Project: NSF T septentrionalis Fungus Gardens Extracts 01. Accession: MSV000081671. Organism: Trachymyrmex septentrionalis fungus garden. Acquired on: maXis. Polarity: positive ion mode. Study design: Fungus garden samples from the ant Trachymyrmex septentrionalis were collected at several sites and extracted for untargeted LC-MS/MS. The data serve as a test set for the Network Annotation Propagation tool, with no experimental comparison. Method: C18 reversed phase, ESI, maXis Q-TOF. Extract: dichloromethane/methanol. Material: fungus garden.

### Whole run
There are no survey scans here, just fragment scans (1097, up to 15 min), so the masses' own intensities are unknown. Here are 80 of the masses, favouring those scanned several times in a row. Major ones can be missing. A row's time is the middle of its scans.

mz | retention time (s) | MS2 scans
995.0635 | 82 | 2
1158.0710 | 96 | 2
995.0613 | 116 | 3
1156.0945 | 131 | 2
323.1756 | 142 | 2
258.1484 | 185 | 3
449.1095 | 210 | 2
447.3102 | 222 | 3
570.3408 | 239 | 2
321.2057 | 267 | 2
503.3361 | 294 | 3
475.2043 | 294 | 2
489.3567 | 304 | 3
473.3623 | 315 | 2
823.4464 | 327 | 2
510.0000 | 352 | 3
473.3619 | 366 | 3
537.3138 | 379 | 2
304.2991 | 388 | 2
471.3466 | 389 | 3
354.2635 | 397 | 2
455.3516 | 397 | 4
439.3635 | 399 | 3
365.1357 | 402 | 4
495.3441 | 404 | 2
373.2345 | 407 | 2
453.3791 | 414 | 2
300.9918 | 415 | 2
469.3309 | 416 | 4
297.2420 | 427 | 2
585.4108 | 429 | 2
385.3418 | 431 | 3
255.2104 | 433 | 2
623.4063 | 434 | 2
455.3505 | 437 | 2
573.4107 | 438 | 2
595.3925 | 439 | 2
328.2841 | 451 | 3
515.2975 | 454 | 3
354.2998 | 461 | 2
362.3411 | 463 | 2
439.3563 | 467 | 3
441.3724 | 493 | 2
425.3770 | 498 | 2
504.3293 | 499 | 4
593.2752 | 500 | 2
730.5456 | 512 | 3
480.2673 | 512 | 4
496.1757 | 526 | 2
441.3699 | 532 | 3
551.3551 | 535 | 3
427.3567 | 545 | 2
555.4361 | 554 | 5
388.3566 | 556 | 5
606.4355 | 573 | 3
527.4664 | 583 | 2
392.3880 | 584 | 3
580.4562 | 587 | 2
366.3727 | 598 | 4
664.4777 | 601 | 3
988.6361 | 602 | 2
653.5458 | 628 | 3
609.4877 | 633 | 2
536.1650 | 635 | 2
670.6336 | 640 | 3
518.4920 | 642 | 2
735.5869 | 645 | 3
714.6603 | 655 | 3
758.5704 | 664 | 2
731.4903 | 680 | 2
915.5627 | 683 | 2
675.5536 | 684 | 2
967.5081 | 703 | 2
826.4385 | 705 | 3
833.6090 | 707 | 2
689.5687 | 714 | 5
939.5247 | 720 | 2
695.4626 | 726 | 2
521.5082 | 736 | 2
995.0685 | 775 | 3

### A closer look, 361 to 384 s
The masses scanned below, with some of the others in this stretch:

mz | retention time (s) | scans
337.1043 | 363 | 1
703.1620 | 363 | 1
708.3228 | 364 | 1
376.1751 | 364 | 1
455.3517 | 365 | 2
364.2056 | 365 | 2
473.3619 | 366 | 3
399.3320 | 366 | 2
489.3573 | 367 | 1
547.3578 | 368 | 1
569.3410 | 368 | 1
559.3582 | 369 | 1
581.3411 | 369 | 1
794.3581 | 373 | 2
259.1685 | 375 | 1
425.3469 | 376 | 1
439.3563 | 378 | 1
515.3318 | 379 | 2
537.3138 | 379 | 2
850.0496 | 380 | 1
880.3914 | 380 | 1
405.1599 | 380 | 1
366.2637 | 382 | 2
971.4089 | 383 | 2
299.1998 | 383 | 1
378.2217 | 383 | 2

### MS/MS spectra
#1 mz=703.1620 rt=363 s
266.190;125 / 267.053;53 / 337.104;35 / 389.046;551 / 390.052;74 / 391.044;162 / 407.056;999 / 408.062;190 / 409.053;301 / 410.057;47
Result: Formula candidates: C28H35N2O17S+ 0.12. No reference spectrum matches.

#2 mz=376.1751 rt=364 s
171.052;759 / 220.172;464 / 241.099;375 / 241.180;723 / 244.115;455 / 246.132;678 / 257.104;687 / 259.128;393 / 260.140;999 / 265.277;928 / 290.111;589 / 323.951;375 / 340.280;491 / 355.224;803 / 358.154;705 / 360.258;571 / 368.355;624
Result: Best ion formula, uncertain: C20H26NO6+. Another ion of the same compound would help confirm this.

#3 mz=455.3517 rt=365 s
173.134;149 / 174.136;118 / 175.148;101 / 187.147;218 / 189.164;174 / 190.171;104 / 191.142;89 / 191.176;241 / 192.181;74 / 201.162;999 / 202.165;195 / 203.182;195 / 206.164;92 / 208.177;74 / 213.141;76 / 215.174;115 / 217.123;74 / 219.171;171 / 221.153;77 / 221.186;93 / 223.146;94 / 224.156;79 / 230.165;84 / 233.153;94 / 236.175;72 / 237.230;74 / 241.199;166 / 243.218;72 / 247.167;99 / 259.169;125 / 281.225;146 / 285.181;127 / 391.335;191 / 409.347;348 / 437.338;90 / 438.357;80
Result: Composition C30H47O3+; not identified further.

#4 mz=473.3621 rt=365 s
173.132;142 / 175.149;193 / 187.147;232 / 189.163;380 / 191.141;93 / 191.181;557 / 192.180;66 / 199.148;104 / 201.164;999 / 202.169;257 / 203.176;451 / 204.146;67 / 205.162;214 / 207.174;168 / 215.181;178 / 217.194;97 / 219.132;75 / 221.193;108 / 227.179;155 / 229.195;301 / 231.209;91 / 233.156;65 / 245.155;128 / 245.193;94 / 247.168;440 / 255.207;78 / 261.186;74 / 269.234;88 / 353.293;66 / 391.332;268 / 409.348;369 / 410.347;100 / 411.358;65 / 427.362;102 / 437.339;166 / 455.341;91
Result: Composition C30H49O4+; not identified further. This scan alone may not settle the call.

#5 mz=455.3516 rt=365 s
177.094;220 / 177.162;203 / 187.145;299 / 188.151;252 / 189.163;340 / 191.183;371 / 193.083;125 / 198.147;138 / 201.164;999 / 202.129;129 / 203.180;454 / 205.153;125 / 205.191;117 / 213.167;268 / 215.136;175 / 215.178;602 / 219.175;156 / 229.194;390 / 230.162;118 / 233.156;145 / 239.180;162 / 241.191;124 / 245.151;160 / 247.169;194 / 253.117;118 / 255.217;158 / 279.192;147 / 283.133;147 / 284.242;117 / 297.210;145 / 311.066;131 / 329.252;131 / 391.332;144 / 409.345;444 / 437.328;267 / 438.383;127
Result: Composition C30H47O3+; not identified further. Some main peaks are unassigned, so the spectrum may be mixed.

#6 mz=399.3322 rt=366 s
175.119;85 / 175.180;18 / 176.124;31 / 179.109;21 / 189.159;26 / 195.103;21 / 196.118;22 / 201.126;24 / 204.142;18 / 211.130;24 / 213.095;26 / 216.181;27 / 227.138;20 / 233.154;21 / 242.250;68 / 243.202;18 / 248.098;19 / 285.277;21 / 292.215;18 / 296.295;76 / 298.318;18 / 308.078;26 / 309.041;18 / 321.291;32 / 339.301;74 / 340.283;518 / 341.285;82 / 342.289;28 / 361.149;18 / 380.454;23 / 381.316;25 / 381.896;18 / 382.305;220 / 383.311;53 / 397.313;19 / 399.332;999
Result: Likely formula C21H42N4O3 ([M+H]+, ion C21H43N4O3+).
Peaks:
  175.119 C6H15N4O2+
  189.159 C9H21N2O2+
  296.295 C19H38NO+
  321.291 C20H37N2O+ (CH6N2O2 lost)
  339.301 C20H39N2O2+ (CH4N2O lost)
  382.305 C21H40N3O3+ (NH3 lost)
  399.332 C21H43N4O3+ precursor

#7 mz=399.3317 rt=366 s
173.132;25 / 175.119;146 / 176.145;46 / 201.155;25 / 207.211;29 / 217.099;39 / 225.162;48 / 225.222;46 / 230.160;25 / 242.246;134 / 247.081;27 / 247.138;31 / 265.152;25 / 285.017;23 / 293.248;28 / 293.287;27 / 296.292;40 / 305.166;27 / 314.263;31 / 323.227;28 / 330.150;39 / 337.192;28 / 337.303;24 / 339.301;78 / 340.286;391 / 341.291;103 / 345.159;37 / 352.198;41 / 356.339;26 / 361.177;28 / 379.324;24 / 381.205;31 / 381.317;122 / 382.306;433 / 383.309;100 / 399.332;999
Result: Best ion formula, uncertain: C21H43N4O3+.
Peaks:
  173.132 C13H17+
  175.119 C6H15N4O2+
  207.211 C15H27+
  225.222 C15H29O+
  293.248 C19H33O2+
  339.301 C20H39N2O2+ (CH4N2O lost)
  382.306 C21H40N3O3+ (NH3 lost)

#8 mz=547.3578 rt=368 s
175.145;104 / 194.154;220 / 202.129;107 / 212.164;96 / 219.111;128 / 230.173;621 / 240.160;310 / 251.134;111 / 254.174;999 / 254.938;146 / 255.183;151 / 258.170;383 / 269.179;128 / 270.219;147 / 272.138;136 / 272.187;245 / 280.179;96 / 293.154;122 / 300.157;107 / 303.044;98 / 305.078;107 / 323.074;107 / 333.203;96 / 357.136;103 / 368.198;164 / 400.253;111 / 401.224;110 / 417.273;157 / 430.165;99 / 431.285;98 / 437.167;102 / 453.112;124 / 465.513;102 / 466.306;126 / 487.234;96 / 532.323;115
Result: Likely formula C27H50N2O9 ([M+H]+, ion C27H51N2O9+). Another ion of the same compound would help confirm this.
Peaks:
  175.145 C8H19N2O2+
  194.154 C12H20NO+
  212.164 C12H22NO2+
  240.160 C13H22NO3+
  254.174 C14H24NO3+
  258.170 C13H24NO4+
  272.187 C17H24N2O+•
  293.154 C20H21O2+
  300.157 C15H24O6+•
  333.203 C15H29N2O6+
  400.253 C17H38NO9+
  417.273 C24H37N2O4+

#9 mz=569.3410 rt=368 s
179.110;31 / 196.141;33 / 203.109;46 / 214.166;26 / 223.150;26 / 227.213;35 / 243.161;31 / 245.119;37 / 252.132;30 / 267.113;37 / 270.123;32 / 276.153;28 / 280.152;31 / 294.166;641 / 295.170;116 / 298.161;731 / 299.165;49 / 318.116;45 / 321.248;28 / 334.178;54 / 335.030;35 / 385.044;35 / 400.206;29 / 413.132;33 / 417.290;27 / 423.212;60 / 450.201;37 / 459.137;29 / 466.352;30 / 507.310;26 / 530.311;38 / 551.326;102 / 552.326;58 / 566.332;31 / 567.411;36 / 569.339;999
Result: Comes out with scan 8, and the two masses fit one molecule, C27H50N2O9, as [M+H]+ there and [M+Na]+ here. So this ion is probably C27H50N2NaO9+.
Peaks:
  280.152 C13H23NNaO4+
  294.166 C14H25NNaO4+
  298.161 C13H25NNaO5+
  318.116 C11H21NNaO8+
  466.352 C25H49NNaO5+
  569.339 C27H50N2NaO9+ precursor

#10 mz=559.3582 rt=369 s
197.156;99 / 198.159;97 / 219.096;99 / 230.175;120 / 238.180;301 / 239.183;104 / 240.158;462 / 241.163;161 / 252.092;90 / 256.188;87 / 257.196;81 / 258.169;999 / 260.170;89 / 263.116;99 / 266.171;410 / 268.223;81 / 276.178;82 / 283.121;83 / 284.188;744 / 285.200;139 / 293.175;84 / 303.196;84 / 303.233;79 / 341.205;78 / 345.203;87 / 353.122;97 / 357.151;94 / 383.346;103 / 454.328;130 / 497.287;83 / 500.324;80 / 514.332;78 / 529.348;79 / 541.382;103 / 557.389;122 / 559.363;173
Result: Best ion formula, uncertain: C28H51N2O9+.
Peaks:
  219.096 C8H15N2O5+
  230.175 C12H24NO3+
  238.180 C14H24NO2+
  240.158 C13H22NO3+
  258.169 C13H24NO4+
  284.188 C18H24N2O+•
  293.175 C17H25O4+
  303.196 C19H27O3+
  303.233 C20H31O2+
  341.205 C17H29N2O5+
  345.203 C16H29N2O6+
  454.328 C26H46O6+•
  497.287 C25H41N2O8+
  529.348 C27H49N2O8+ (CH2O lost)
  559.363 C28H51N2O9+ precursor

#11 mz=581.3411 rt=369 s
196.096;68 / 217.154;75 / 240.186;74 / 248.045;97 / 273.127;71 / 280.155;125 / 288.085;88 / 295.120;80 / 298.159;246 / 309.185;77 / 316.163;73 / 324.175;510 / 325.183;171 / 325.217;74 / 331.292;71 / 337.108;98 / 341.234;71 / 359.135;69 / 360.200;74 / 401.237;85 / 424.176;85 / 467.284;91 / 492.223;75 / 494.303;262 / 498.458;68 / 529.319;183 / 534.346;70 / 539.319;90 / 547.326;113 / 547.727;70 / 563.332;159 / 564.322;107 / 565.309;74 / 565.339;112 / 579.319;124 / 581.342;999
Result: Best ion formula, uncertain: C28H50N2NaO9+. This scan alone may not settle the call.

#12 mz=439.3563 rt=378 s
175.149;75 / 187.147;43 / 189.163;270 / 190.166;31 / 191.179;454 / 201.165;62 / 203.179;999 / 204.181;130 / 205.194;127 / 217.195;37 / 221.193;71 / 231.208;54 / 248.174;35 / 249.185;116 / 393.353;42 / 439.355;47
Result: Composition C30H47O2+; not identified further. Class: Prenol lipids.
Peaks:
  175.149 C13H19+
  189.163 C14H21+
  191.179 C14H23+
  203.179 C15H23+
  249.185 C16H25O2+
  393.353 C29H45+ (CH2O2 lost)
  439.355 C30H47O2+ precursor

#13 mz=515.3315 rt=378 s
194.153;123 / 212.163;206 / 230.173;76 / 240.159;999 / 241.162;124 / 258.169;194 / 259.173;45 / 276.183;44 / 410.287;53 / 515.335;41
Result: Composition C26H47N2O8+; not identified further. Another ion of the same compound would help confirm this.
Peaks:
  194.153 C12H20NO+
  240.159 C13H22NO3+
  258.169 C13H24NO4+
  515.335 C26H47N2O8+ precursor

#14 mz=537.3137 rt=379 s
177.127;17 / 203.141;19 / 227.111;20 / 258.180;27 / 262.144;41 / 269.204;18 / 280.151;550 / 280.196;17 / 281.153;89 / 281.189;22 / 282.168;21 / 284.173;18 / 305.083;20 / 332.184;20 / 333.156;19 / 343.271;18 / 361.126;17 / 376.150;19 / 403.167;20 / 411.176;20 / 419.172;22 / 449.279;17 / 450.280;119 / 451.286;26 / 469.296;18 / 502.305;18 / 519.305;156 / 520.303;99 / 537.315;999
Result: Composition C26H46N2NaO8+; not identified further.
Peaks:
  262.144 C15H20NO3+
  280.151 C13H23NNaO4+
  450.280 C23H41NNaO6+ (C3H5NO2 lost)
  519.305 C26H44N2NaO7+ (H2O lost)
  537.315 C26H46N2NaO8+ precursor

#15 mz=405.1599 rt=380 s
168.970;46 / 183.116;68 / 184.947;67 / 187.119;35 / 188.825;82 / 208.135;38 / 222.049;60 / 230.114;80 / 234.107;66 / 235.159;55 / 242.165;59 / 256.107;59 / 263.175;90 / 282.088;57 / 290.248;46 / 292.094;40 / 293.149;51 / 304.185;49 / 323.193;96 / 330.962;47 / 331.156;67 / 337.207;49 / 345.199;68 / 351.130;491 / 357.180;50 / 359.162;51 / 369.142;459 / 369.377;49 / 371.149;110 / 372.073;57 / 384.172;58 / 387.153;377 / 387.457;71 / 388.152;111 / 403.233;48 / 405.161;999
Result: Formula candidates: C21H23F2N2O4+ 0.89. If right, neutral C21H22F2N2O4, [M+H]+. Assuming C21H23F2N2O4+: fragments: 387.153 C21H21F2N2O3+, 369.142 C21H19F2N2O2+, 351.130 C21H17F2N2O+, 293.149 C15H21N2O4+, 292.094 C19H12F2N+, 235.159 C14H20FN2+, 183.116 C14H15+. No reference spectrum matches.

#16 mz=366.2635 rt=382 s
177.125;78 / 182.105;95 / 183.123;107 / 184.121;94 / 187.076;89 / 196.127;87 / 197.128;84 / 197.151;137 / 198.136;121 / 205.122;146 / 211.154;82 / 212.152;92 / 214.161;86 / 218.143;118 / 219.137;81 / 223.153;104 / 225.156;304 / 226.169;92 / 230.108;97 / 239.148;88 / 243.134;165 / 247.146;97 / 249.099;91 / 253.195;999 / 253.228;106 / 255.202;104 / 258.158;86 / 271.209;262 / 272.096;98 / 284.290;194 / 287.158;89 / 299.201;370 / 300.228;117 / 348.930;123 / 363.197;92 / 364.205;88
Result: Composition C21H36NO4+; not identified further. Some main peaks are unassigned, so the spectrum may be mixed.

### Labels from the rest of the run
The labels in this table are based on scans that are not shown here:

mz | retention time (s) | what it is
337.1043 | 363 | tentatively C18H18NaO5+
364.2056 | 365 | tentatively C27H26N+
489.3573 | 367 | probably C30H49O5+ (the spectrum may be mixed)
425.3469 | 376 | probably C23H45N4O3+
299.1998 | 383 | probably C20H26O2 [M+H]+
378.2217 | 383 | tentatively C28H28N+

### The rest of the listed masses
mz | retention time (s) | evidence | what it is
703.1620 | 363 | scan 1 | no label
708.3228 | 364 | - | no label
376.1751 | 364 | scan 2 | tentatively C20H26NO6+
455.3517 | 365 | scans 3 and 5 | probably C30H47O3+
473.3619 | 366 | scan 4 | probably C30H49O4+
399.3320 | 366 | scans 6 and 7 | probably C21H42N4O3 [M+H]+
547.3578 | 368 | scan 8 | probably C27H50N2O9 [M+H]+
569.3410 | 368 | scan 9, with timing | probably [M+Na]+ of the molecule that gives 547.3578 (C27H50N2O9)
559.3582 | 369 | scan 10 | tentatively C28H51N2O9+
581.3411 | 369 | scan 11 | tentatively C28H50N2NaO9+
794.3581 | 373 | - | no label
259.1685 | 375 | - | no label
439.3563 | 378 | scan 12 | C30H47O2+
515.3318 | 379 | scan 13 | probably C26H47N2O8+
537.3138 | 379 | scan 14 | C26H46N2NaO8+
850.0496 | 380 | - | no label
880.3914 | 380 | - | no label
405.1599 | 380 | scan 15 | no label
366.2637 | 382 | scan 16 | probably C21H36NO4+ (the spectrum may be mixed)
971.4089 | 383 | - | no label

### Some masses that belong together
- At 368 s, 2 masses probably come from one molecule, C27H50N2O9: 547.3578 [M+H]+ and 569.3410 [M+Na]+.